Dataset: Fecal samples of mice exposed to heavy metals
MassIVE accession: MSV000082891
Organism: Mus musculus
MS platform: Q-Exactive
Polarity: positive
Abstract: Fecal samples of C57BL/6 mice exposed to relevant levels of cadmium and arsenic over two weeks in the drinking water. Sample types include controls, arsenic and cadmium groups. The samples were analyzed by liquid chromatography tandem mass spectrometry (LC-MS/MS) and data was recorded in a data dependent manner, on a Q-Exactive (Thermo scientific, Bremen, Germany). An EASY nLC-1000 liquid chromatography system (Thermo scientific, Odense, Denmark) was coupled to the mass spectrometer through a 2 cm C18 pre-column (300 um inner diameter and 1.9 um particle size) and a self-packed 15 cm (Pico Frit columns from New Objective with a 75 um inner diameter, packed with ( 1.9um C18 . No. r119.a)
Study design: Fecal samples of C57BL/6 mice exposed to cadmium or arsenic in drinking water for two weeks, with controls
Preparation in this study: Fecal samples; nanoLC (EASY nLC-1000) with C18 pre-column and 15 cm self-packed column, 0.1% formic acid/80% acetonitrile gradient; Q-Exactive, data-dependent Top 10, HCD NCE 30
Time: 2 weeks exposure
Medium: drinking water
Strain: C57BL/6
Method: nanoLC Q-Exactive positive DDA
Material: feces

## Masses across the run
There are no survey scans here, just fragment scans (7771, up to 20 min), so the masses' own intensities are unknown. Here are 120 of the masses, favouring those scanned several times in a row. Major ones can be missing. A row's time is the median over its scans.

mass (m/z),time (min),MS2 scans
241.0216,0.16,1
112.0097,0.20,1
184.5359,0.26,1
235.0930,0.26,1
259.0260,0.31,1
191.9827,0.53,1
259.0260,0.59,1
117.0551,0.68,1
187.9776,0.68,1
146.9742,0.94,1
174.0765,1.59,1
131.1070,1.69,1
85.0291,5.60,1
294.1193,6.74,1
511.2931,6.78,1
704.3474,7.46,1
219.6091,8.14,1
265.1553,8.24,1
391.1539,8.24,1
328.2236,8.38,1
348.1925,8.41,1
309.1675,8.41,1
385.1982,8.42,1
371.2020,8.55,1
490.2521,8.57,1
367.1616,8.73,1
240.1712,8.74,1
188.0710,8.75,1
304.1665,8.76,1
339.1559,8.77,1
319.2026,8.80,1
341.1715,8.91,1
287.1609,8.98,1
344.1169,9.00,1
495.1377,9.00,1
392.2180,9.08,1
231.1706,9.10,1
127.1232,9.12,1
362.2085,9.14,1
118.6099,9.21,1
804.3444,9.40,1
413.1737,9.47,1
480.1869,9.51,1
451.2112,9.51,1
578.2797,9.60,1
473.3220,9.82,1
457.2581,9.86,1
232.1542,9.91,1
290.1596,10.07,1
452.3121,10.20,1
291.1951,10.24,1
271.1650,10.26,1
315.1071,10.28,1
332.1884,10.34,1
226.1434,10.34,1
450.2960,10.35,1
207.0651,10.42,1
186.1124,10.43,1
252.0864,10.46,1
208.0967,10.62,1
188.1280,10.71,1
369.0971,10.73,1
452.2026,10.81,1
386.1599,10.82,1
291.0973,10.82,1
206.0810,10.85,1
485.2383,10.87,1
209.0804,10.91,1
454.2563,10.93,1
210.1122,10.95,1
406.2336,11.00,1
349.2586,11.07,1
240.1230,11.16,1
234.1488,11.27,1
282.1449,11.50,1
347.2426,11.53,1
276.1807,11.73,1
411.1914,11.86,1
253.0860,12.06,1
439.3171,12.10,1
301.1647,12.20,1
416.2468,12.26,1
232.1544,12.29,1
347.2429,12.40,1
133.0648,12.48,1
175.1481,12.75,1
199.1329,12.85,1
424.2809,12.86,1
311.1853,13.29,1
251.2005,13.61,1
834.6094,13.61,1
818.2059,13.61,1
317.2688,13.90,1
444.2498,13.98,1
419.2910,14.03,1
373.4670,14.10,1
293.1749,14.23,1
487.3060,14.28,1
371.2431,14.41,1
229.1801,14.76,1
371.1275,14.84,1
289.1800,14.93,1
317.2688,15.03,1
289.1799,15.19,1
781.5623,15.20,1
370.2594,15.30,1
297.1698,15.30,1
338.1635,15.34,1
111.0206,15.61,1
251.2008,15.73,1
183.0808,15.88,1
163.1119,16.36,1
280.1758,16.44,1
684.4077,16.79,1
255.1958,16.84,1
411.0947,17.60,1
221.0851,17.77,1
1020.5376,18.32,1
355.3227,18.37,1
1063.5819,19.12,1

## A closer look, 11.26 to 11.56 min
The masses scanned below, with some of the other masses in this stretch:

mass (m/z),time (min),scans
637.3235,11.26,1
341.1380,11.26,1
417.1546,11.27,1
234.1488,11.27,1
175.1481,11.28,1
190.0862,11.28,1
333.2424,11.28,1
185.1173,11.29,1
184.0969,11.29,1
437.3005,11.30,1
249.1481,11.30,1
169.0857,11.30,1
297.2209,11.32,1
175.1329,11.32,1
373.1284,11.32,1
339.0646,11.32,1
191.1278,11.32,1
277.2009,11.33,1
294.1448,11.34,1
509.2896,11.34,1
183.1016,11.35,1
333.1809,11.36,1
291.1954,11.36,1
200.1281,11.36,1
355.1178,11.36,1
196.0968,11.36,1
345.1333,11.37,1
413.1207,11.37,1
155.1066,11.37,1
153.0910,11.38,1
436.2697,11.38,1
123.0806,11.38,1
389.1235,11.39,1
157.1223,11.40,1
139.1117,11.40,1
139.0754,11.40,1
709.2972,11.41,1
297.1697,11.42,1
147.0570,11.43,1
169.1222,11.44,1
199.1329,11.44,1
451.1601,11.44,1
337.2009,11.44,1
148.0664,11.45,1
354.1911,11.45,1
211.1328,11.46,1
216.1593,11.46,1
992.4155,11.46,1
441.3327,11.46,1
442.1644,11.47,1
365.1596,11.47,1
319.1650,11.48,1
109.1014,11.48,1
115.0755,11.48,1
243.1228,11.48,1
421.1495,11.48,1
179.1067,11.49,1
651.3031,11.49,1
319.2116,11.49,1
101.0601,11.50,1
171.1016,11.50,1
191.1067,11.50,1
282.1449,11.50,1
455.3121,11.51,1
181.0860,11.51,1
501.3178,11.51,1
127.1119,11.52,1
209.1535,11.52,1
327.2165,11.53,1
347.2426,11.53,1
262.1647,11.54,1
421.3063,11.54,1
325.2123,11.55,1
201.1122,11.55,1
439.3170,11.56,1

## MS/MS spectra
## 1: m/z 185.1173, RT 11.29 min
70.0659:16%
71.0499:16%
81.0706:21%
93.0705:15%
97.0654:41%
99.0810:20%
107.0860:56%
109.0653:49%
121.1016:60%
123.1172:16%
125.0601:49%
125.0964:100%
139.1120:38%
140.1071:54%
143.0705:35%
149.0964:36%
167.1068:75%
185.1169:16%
Neutral losses: H2O to 167.1068, CH2O2 to 139.1120, C2H4O2 to 125.0964, CH2O2 + H2O to 121.1016. Small ions: 123.1172 C9H15+, 121.1016 C9H13+, 107.0860 C8H11+, 99.0810 C6H11O+, 97.0654 C6H9O+, 93.0705 C7H9+, 81.0706 C6H9+, 71.0499 C4H7O+. No formula scored well. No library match.

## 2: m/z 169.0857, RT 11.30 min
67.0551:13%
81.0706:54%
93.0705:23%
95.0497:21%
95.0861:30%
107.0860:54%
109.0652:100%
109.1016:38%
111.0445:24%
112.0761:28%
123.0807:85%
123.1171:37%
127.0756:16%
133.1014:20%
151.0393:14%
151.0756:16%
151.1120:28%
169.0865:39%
Ion C9H13O3+, likely [M+H]+ of C9H12O3; structure open.
Fragment ions: 67.0551 C5H7+; 81.0706 C6H9+ loss of C3H4O3; 93.0705 C7H9+ loss of C2H4O3; 95.0497 C6H7O+ loss of C3H6O2; 95.0861 C7H11+ loss of C2H2O3; 107.0860 C8H11+ loss of CH2O3; 109.0652 C7H9O+ loss of C2H4O2; 111.0445 C6H7O2+ loss of C3H6O; 123.0807 C8H11O+ loss of CH2O2; 127.0756 C7H11O2+ loss of C2H2O; 151.0756 C9H11O2+ loss of H2O; 169.0865 C9H13O3+ (precursor)

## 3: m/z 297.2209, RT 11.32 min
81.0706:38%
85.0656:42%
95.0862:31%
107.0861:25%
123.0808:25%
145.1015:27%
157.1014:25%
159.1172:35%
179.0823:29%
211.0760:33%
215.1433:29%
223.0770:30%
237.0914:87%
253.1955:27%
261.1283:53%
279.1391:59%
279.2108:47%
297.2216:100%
Tentative composition C21H29O+.
Structure candidates for C21H30O2 [M+H-H2O]+, most likely first: progesterone, CC(=O)C1CCC2C3CCC4=CC(=O)CCC4(C)C3CCC12C, p=0.09; CC(=O)C1CCC2C(C=CC3=C(C)CCC(O)C3)=CCCC12C, p=0.05; none of these, p=0.86
Fragment ions: 81.0706 C6H9+; 85.0656 C5H9O+; 95.0862 C7H11+; 107.0861 C8H11+; 123.0808 C8H11O+; 145.1015 C11H13+; 157.1014 C12H13+; 159.1172 C12H15+; 215.1433 C15H19O+ loss of C6H10; 253.1955 C19H25+ loss of C2H4O; 279.2108 C21H27+ loss of H2O; 297.2216 C21H29O+ (precursor)

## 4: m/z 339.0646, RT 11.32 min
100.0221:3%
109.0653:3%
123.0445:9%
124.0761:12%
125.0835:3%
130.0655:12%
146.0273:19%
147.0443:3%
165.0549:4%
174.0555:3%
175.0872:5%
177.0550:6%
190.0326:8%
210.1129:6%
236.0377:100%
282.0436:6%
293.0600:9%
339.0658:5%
Tentative composition C14H15N2O6S+.
Fragment ions: 123.0445 C7H7O2+; 124.0761 C7H10NO+; 130.0655 C9H8N+; 146.0273 C5H8NO2S+; 165.0549 C9H9O3+; 175.0872 C10H11N2O+; 177.0550 C10H9O3+; 190.0326 C10H8NOS+; 236.0377 C11H10NO3S+; 282.0436 C12H12NO5S+ loss of C2H3NO; 293.0600 C13H13N2O4S+ loss of CH2O2; 339.0658 C14H15N2O6S+ (precursor)

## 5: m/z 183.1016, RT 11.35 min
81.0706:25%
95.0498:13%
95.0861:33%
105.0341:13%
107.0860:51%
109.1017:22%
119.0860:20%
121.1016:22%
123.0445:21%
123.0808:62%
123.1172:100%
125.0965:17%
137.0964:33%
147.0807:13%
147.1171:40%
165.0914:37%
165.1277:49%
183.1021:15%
The ion is C10H15O3+.
Fragment ions: 81.0706 C6H9+; 95.0498 C6H7O+ loss of C4H8O2; 95.0861 C7H11+ loss of C3H4O3; 105.0341 C7H5O+; 107.0860 C8H11+ loss of C2H4O3; 109.1017 C8H13+ loss of C2H2O3; 119.0860 C9H11+ loss of CH2O2 + H2O; 121.1016 C9H13+ loss of CH2O3; 123.0445 C7H7O2+ loss of C3H8O; 123.0808 C8H11O+ loss of C2H4O2; 125.0965 C8H13O+ loss of C2H2O2; 137.0964 C9H13O+ loss of CH2O2; 147.0807 C10H11O+ loss of 2 H2O; 165.0914 C10H13O2+ loss of H2O; 183.1021 C10H15O3+ (precursor)

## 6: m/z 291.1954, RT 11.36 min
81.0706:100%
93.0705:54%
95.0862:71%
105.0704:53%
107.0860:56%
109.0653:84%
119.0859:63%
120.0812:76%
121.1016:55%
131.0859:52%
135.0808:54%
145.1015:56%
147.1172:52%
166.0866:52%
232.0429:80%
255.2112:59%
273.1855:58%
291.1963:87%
Neutral losses: H2O to 273.1855. Small ions: 147.1172 C11H15+, 145.1015 C11H13+, 131.0859 C10H11+, 121.1016 C9H13+, 119.0859 C9H11+, 109.0653 C7H9O+, 107.0860 C8H11+, 105.0704 C8H9+, 95.0862 C7H11+, 93.0705 C7H9+, 81.0706 C6H9+. No formula scored well. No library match.

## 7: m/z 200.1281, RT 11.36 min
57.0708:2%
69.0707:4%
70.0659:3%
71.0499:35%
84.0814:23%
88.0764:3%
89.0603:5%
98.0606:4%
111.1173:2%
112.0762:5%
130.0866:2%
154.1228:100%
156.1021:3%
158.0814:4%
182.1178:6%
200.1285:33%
The ion is C10H18NO3+.
Fragment ions: 71.0499 C4H7O+; 84.0814 C5H10N+; 89.0603 C4H9O2+; 112.0762 C6H10NO+ loss of C4H8O2; 154.1228 C9H16NO+ loss of CH2O2; 158.0814 C7H12NO3+ loss of C3H6; 182.1178 C10H16NO2+ loss of H2O; 200.1285 C10H18NO3+ (precursor)

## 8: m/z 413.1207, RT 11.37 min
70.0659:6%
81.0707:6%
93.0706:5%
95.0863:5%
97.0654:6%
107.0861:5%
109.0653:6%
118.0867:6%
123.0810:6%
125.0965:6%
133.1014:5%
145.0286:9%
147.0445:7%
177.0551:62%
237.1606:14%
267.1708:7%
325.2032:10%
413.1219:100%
Ion C20H22NaO8+, likely [M+Na]+ of C20H22O8; structure open.
Fragment ions: 81.0707 C6H9+; 93.0706 C7H9+; 95.0863 C7H11+; 97.0654 C6H9O+; 107.0861 C8H11+; 109.0653 C7H9O+; 123.0810 C8H11O+; 125.0965 C8H13O+; 133.1014 C10H13+; 145.0286 C9H5O2+; 147.0445 C9H7O2+; 177.0551 C10H9O3+; 413.1219 C20H22NaO8+ (precursor)

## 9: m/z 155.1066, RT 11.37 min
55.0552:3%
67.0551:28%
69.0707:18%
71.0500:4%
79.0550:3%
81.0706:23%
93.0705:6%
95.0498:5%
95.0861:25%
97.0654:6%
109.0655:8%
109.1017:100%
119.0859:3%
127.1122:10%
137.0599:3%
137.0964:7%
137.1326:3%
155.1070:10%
Ion C9H15O2+, likely [M+H]+ of C9H14O2; structure open.
Structure candidates for C9H14O2 [M+H]+, most likely first: 5-pent-1-enyloxolan-2-one, CCCC=CC1CCC(=O)O1, p=0.21; none of these, p=0.79
Fragment ions: 67.0551 C5H7+ loss of C4H8O2; 69.0707 C5H9+ loss of C4H6O2; 71.0500 C4H7O+ loss of C5H8O; 81.0706 C6H9+ loss of C3H6O2; 93.0705 C7H9+ loss of C2H6O2; 95.0498 C6H7O+ loss of C3H8O; 95.0861 C7H11+ loss of C2H4O2; 97.0654 C6H9O+ loss of C3H6O; 109.0655 C7H9O+ loss of C2H6O; 109.1017 C8H13+ loss of CH2O2; 127.1122 C8H15O+ loss of CO; 137.0964 C9H13O+ loss of H2O; 155.1070 C9H15O2+ (precursor)

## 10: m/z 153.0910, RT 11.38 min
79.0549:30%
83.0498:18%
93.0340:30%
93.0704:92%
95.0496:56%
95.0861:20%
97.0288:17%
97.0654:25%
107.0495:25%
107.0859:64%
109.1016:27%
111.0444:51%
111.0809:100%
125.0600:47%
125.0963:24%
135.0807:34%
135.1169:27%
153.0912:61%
The ion is C9H13O2+.
Fragment ions: 79.0549 C6H7+ loss of C3H6O2; 83.0498 C5H7O+ loss of C4H6O; 93.0340 C6H5O+ loss of C3H8O; 93.0704 C7H9+ loss of C2H4O2; 95.0496 C6H7O+ loss of C3H6O; 95.0861 C7H11+ loss of C2H2O2; 97.0288 C5H5O2+ loss of C4H8; 97.0654 C6H9O+ loss of C3H4O; 107.0495 C7H7O+ loss of C2H6O; 107.0859 C8H11+ loss of CH2O2; 109.1016 C8H13+ loss of CO2; 111.0444 C6H7O2+ loss of C3H6; 111.0809 C7H11O+ loss of C2H2O; 125.0600 C7H9O2+ loss of C2H4; 125.0963 C8H13O+ loss of CO; 135.0807 C9H11O+ loss of H2O; 153.0912 C9H13O2+ (precursor)

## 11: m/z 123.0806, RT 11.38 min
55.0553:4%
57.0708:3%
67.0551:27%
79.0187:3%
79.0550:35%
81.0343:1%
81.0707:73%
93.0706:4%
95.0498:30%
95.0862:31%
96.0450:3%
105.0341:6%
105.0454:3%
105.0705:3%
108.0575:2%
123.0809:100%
The ion is C8H11O+.
Fragment ions: 55.0553 C4H7+ loss of C4H4O; 67.0551 C5H7+ loss of C3H4O; 79.0187 C5H3O+ loss of C3H8; 79.0550 C6H7+ loss of C2H4O; 81.0707 C6H9+ loss of C2H2O; 93.0706 C7H9+ loss of CH2O; 95.0498 C6H7O+ loss of C2H4; 95.0862 C7H11+ loss of CO; 105.0705 C8H9+ loss of H2O; 123.0809 C8H11O+ (precursor)

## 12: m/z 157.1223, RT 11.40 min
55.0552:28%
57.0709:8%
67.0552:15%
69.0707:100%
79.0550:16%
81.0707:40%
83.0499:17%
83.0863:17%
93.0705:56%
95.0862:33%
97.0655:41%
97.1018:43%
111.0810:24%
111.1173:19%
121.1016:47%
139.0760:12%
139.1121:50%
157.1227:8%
The ion is C9H17O2+. Class: Lactones.
Fragment ions: 55.0552 C4H7+; 57.0709 C4H9+; 67.0552 C5H7+ loss of C4H10O2; 69.0707 C5H9+ loss of C4H8O2; 79.0550 C6H7+; 81.0707 C6H9+ loss of C3H8O2; 83.0499 C5H7O+ loss of C4H10O; 83.0863 C6H11+ loss of C3H6O2; 93.0705 C7H9+; 95.0862 C7H11+ loss of C2H6O2; 97.0655 C6H9O+ loss of C3H8O; 97.1018 C7H13+ loss of C2H4O2; 111.0810 C7H11O+ loss of C2H6O; 111.1173 C8H15+ loss of CH2O2; 121.1016 C9H13+ loss of 2 H2O; 139.1121 C9H15O+ loss of H2O; 157.1227 C9H17O2+ (precursor)

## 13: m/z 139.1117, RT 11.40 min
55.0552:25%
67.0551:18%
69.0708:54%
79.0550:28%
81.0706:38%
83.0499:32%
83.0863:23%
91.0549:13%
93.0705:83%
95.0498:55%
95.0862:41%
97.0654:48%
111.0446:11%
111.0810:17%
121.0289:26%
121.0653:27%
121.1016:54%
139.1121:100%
The ion is C9H15O+.
Fragment ions: 55.0552 C4H7+ loss of C5H8O; 67.0551 C5H7+ loss of C4H8O; 69.0708 C5H9+ loss of C4H6O; 79.0550 C6H7+ loss of C3H8O; 81.0706 C6H9+ loss of C3H6O; 83.0499 C5H7O+ loss of C4H8; 83.0863 C6H11+ loss of C3H4O; 91.0549 C7H7+; 93.0705 C7H9+ loss of C2H6O; 95.0498 C6H7O+ loss of C3H8; 95.0862 C7H11+ loss of C2H4O; 97.0654 C6H9O+ loss of C3H6; 111.0810 C7H11O+ loss of C2H4; 121.1016 C9H13+ loss of H2O; 139.1121 C9H15O+ (precursor)

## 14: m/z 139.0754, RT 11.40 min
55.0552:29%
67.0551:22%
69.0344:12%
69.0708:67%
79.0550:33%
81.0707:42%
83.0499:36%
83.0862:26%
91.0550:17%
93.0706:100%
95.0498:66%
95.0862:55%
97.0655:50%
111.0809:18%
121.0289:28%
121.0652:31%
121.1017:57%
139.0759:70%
The ion is C8H11O2+.
Fragment ions: 55.0552 C4H7+ loss of C4H4O2; 67.0551 C5H7+ loss of C3H4O2; 69.0344 C4H5O+ loss of C4H6O; 69.0708 C5H9+ loss of C3H2O2; 79.0550 C6H7+ loss of C2H4O2; 81.0707 C6H9+ loss of C2H2O2; 83.0499 C5H7O+ loss of C3H4O; 83.0862 C6H11+ loss of C2O2; 91.0550 C7H7+ loss of CH4O2; 93.0706 C7H9+ loss of CH2O2; 95.0498 C6H7O+ loss of C2H4O; 95.0862 C7H11+ loss of CO2; 97.0655 C6H9O+ loss of C2H2O; 111.0809 C7H11O+ loss of CO; 121.0652 C8H9O+ loss of H2O; 139.0759 C8H11O2+ (precursor)

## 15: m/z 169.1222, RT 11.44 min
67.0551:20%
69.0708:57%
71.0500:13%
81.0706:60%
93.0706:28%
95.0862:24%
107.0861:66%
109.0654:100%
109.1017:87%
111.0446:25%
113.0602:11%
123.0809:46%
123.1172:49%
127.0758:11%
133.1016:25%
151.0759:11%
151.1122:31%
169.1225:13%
The ion is C10H17O2+. May be an in-source fragment.
Fragment ions: 67.0551 C5H7+; 69.0708 C5H9+; 71.0500 C4H7O+ loss of C6H10O; 81.0706 C6H9+ loss of C4H8O2; 93.0706 C7H9+ loss of C3H8O2; 95.0862 C7H11+ loss of C3H6O2; 107.0861 C8H11+ loss of C2H6O2; 109.0654 C7H9O+ loss of C3H8O; 109.1017 C8H13+ loss of C2H4O2; 111.0446 C6H7O2+ loss of C4H10; 113.0602 C6H9O2+ loss of C4H8; 123.0809 C8H11O+ loss of C2H6O; 123.1172 C9H15+ loss of CH2O2; 127.0758 C7H11O2+ loss of C3H6; 133.1016 C10H13+ loss of 2 H2O; 151.1122 C10H15O+ loss of H2O; 169.1225 C10H17O2+ (precursor)

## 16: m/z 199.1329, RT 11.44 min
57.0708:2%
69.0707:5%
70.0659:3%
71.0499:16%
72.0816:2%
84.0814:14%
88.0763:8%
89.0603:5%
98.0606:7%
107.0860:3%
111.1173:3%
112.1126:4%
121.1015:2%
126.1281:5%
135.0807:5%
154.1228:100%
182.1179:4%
Small ions: 89.0603 C4H9O2+, 71.0499 C4H7O+. No formula scored well. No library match.

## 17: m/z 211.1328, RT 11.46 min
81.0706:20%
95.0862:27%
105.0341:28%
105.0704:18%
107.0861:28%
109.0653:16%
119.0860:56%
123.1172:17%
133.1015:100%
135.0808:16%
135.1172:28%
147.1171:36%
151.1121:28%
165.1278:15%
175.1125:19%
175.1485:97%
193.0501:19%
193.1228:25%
The ion is C12H19O3+. May be an in-source fragment.
Fragment ions: 81.0706 C6H9+; 95.0862 C7H11+; 105.0341 C7H5O+; 105.0704 C8H9+; 107.0861 C8H11+; 109.0653 C7H9O+; 119.0860 C9H11+ loss of C3H8O3; 123.1172 C9H15+ loss of C3H4O3; 133.1015 C10H13+ loss of C2H6O3; 135.0808 C9H11O+ loss of C3H8O2; 135.1172 C10H15+ loss of C2H4O3; 147.1171 C11H15+ loss of CH2O2 + H2O; 151.1121 C10H15O+ loss of C2H4O2; 165.1278 C11H17O+ loss of CH2O2; 175.1125 C12H15O+ loss of 2 H2O; 193.1228 C12H17O2+ loss of H2O

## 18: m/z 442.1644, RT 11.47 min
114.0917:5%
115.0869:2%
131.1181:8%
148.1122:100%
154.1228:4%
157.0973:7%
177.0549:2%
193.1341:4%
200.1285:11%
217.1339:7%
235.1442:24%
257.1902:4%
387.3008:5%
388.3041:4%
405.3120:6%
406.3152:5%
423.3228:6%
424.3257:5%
Small ions: 148.1122 C10H14N+. Formula candidates: C19H28N3O7S+ 0.12. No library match.

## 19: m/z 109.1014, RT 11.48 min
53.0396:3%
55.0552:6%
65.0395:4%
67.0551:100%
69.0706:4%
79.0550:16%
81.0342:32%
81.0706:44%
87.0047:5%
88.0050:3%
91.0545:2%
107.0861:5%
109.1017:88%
The ion is C8H13+.
Fragment ions: 55.0552 C4H7+ loss of C4H6; 67.0551 C5H7+ loss of C3H6; 79.0550 C6H7+ loss of C2H6; 81.0706 C6H9+ loss of C2H4; 109.1017 C8H13+ (precursor)

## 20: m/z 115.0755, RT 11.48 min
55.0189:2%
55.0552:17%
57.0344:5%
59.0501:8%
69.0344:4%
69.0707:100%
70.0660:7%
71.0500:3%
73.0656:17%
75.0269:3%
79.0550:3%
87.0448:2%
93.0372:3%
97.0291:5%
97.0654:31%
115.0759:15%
Ion C6H11O2+, likely [M+H]+ of C6H10O2; structure open. Class: Lactones.
Fragment ions: 55.0552 C4H7+ loss of C2H4O2; 57.0344 C3H5O+ loss of C3H6O; 59.0501 C3H7O+ loss of C3H4O; 69.0707 C5H9+ loss of CH2O2; 73.0656 C4H9O+ loss of C2H2O; 97.0654 C6H9O+ loss of H2O; 115.0759 C6H11O2+ (precursor)

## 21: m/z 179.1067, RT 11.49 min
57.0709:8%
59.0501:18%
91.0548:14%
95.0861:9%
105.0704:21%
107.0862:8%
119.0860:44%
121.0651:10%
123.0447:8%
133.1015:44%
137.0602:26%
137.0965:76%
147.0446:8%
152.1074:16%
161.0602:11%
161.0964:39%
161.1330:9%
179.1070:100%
The ion is C11H15O2+.
Fragment ions: 57.0709 C4H9+; 59.0501 C3H7O+; 91.0548 C7H7+ loss of C4H8O2; 95.0861 C7H11+ loss of C4H4O2; 105.0704 C8H9+ loss of C3H6O2; 107.0862 C8H11+ loss of C3H4O2; 119.0860 C9H11+ loss of C2H4O2; 121.0651 C8H9O+ loss of C3H6O; 123.0447 C7H7O2+ loss of C4H8; 133.1015 C10H13+ loss of CH2O2; 137.0602 C8H9O2+ loss of C3H6; 137.0965 C9H13O+ loss of C2H2O; 161.0964 C11H13O+ loss of H2O; 179.1070 C11H15O2+ (precursor)

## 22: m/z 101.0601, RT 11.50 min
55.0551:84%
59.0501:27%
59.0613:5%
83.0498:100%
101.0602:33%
The ion is C5H9O2+. May be an in-source fragment.
Fragment ions: 55.0551 C4H7+ loss of CH2O2; 59.0501 C3H7O+ loss of C2H2O; 83.0498 C5H7O+ loss of H2O; 101.0602 C5H9O2+ (precursor)

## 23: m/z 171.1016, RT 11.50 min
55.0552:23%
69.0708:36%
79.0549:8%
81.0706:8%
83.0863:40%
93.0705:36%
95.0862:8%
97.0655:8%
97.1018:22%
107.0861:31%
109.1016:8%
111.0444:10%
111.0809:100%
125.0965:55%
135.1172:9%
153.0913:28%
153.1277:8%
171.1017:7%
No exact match. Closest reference: 6-[(2Z)-pent-2-en-1-yl]oxan-2-one, CCC=CCC1CCCC(=O)O1 ([M+H]+ 169.1223), shifted by +1.9793 (+O -CH2). That gives C9H14O3 ([M+H]+). Treat the relationship as a lead only.
Fragment ions: 55.0552 C4H7+; 69.0708 C5H9+; 79.0549 C6H7+ loss of C3H8O3; 81.0706 C6H9+ loss of C3H6O3; 83.0863 C6H11+ loss of C3H4O3; 93.0705 C7H9+ loss of C2H6O3; 95.0862 C7H11+ loss of C2H4O3; 97.0655 C6H9O+ loss of C3H6O2; 97.1018 C7H13+ loss of C2H2O3; 107.0861 C8H11+ loss of CH2O2 + H2O; 109.1016 C8H13+ loss of CH2O3; 111.0444 C6H7O2+ loss of C3H8O; 111.0809 C7H11O+ loss of C2H4O2; 125.0965 C8H13O+ loss of CH2O2; 153.0913 C9H13O2+ loss of H2O; 171.1017 C9H15O3+ (precursor)

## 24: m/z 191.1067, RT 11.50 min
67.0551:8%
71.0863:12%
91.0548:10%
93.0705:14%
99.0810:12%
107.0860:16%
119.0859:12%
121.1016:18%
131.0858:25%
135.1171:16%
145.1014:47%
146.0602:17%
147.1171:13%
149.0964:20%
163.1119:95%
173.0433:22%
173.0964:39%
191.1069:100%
The ion is C12H15O2+.
Fragment ions: 67.0551 C5H7+; 71.0863 C5H11+; 91.0548 C7H7+; 93.0705 C7H9+ loss of C5H6O2; 99.0810 C6H11O+ loss of C6H4O; 107.0860 C8H11+ loss of C4H4O2; 119.0859 C9H11+ loss of C3H4O2; 121.1016 C9H13+ loss of C3H2O2; 131.0858 C10H11+ loss of C2H4O2; 135.1171 C10H15+ loss of C2O2; 145.1014 C11H13+ loss of CH2O2; 147.1171 C11H15+ loss of CO2; 149.0964 C10H13O+ loss of C2H2O; 163.1119 C11H15O+ loss of CO; 173.0964 C12H13O+ loss of H2O; 191.1069 C12H15O2+ (precursor)

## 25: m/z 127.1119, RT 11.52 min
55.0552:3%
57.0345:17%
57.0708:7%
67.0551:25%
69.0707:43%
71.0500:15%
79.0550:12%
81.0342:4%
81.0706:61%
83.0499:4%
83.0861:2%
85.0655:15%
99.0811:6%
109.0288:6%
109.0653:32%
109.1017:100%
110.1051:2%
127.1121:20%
The ion is C8H15O+.
Fragment ions: 57.0345 C3H5O+ loss of C5H10; 57.0708 C4H9+ loss of C4H6O; 67.0551 C5H7+ loss of C3H8O; 69.0707 C5H9+ loss of C3H6O; 71.0500 C4H7O+ loss of C4H8; 79.0550 C6H7+; 81.0706 C6H9+ loss of C2H6O; 83.0499 C5H7O+ loss of C3H8; 85.0655 C5H9O+ loss of C3H6; 99.0811 C6H11O+ loss of C2H4; 109.1017 C8H13+ loss of H2O; 127.1121 C8H15O+ (precursor)

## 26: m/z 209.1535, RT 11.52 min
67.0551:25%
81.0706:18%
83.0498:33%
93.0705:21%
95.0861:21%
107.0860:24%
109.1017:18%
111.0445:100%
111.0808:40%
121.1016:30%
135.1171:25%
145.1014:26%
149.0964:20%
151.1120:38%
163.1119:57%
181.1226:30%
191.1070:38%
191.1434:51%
The ion is C13H21O2+.
Fragment ions: 67.0551 C5H7+; 81.0706 C6H9+; 83.0498 C5H7O+; 93.0705 C7H9+; 95.0861 C7H11+; 107.0860 C8H11+; 109.1017 C8H13+; 111.0445 C6H7O2+ loss of C7H14; 111.0808 C7H11O+ loss of C6H10O; 121.1016 C9H13+ loss of C4H8O2; 135.1171 C10H15+ loss of C3H6O2; 145.1014 C11H13+; 149.0964 C10H13O+ loss of C3H8O; 151.1120 C10H15O+ loss of C3H6O; 163.1119 C11H15O+ loss of C2H6O; 181.1226 C11H17O2+ loss of C2H4; 191.1434 C13H19O+ loss of H2O

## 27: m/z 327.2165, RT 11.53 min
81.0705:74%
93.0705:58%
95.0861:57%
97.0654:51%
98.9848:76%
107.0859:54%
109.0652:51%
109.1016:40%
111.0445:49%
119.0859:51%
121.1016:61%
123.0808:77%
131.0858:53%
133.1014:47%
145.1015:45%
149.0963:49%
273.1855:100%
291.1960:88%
Ion C18H31O5+, likely [M+H]+ of C18H30O5; structure open.
Fragment ions: 81.0705 C6H9+; 93.0705 C7H9+; 95.0861 C7H11+; 97.0654 C6H9O+; 107.0859 C8H11+; 109.0652 C7H9O+; 109.1016 C8H13+; 111.0445 C6H7O2+; 119.0859 C9H11+; 121.1016 C9H13+; 123.0808 C8H11O+; 131.0858 C10H11+; 133.1014 C10H13+; 145.1015 C11H13+; 149.0963 C10H13O+; 273.1855 C18H25O2+ loss of 3 H2O; 291.1960 C18H27O3+ loss of 2 H2O

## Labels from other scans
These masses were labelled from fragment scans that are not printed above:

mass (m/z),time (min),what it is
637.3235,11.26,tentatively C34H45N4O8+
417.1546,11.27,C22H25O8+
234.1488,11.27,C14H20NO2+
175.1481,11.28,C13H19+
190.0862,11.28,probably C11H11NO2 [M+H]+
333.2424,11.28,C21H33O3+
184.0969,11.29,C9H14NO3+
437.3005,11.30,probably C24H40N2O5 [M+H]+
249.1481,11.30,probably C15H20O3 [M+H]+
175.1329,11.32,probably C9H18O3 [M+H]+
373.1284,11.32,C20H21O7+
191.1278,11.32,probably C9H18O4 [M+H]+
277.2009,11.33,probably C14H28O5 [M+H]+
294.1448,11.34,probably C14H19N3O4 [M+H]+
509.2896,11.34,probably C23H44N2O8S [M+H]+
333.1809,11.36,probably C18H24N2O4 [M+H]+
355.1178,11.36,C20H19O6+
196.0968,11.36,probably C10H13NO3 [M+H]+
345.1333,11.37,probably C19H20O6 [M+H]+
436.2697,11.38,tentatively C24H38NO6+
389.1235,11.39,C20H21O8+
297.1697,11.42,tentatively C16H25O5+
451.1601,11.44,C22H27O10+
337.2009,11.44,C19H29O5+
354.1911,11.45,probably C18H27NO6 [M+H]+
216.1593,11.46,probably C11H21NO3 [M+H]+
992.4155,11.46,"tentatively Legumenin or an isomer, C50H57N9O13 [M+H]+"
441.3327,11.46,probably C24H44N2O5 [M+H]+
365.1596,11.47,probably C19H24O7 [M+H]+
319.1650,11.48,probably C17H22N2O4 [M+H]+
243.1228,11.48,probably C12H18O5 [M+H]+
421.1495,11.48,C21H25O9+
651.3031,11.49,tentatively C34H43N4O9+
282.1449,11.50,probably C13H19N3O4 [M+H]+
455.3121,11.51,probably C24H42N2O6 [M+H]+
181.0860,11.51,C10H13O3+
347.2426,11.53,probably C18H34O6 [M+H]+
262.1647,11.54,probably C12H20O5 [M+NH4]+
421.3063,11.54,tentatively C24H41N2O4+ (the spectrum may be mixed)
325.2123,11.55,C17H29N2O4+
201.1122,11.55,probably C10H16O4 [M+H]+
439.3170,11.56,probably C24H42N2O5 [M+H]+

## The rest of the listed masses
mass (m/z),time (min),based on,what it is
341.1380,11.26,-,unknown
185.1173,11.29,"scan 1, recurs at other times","unknown (perhaps background, or a peak's tail)"
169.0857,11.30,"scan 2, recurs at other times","probably C9H12O3 [M+H]+ (perhaps background, or a peak's tail)"
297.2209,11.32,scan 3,tentatively C21H29O+
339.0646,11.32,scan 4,tentatively C14H15N2O6S+
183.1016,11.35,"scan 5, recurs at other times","C10H15O3+ (perhaps background, or a peak's tail)"
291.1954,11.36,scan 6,unknown
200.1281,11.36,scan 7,C10H18NO3+
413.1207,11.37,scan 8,probably C20H22O8 [M+Na]+
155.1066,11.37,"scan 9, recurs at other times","probably C9H14O2 [M+H]+ (perhaps background, or a peak's tail)"
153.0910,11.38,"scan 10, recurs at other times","C9H13O2+ (perhaps background, or a peak's tail)"
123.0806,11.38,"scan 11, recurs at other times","C8H11O+ (perhaps background, or a peak's tail)"
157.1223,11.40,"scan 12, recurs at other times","C9H17O2+ (perhaps background, or a peak's tail)"
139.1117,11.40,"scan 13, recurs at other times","C9H15O+ (perhaps background, or a peak's tail)"
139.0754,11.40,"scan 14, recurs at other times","C8H11O2+ (perhaps background, or a peak's tail)"
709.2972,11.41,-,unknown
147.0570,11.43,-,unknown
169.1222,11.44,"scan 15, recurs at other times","C10H17O2+ (perhaps background, or a peak's tail)"
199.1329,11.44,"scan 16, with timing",probably [M+H-NH3]+ of the molecule that gives 216.1593 (C11H21NO3)
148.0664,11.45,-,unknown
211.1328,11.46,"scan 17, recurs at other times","C12H19O3+ (perhaps background, or a peak's tail)"
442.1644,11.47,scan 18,unknown
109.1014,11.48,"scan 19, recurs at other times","C8H13+ (perhaps background, or a peak's tail)"
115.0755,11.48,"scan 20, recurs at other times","probably C6H10O2 [M+H]+ (perhaps background, or a peak's tail)"
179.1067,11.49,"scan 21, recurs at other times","C11H15O2+ (perhaps background, or a peak's tail)"
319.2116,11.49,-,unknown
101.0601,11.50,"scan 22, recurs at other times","C5H9O2+ (perhaps background, or a peak's tail)"
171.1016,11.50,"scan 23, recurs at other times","probably C9H14O3 [M+H]+ (perhaps background, or a peak's tail)"
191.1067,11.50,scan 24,C12H15O2+
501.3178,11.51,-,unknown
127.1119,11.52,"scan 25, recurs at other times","C8H15O+ (perhaps background, or a peak's tail)"
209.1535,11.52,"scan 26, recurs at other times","C13H21O2+ (perhaps background, or a peak's tail)"
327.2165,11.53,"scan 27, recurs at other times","probably C18H30O5 [M+H]+ (perhaps background, or a peak's tail)"

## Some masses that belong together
- At 11.46 min, 2 masses probably come from one molecule, C11H21NO3: 216.1593 [M+H]+ and 199.1329 [M+H-NH3]+.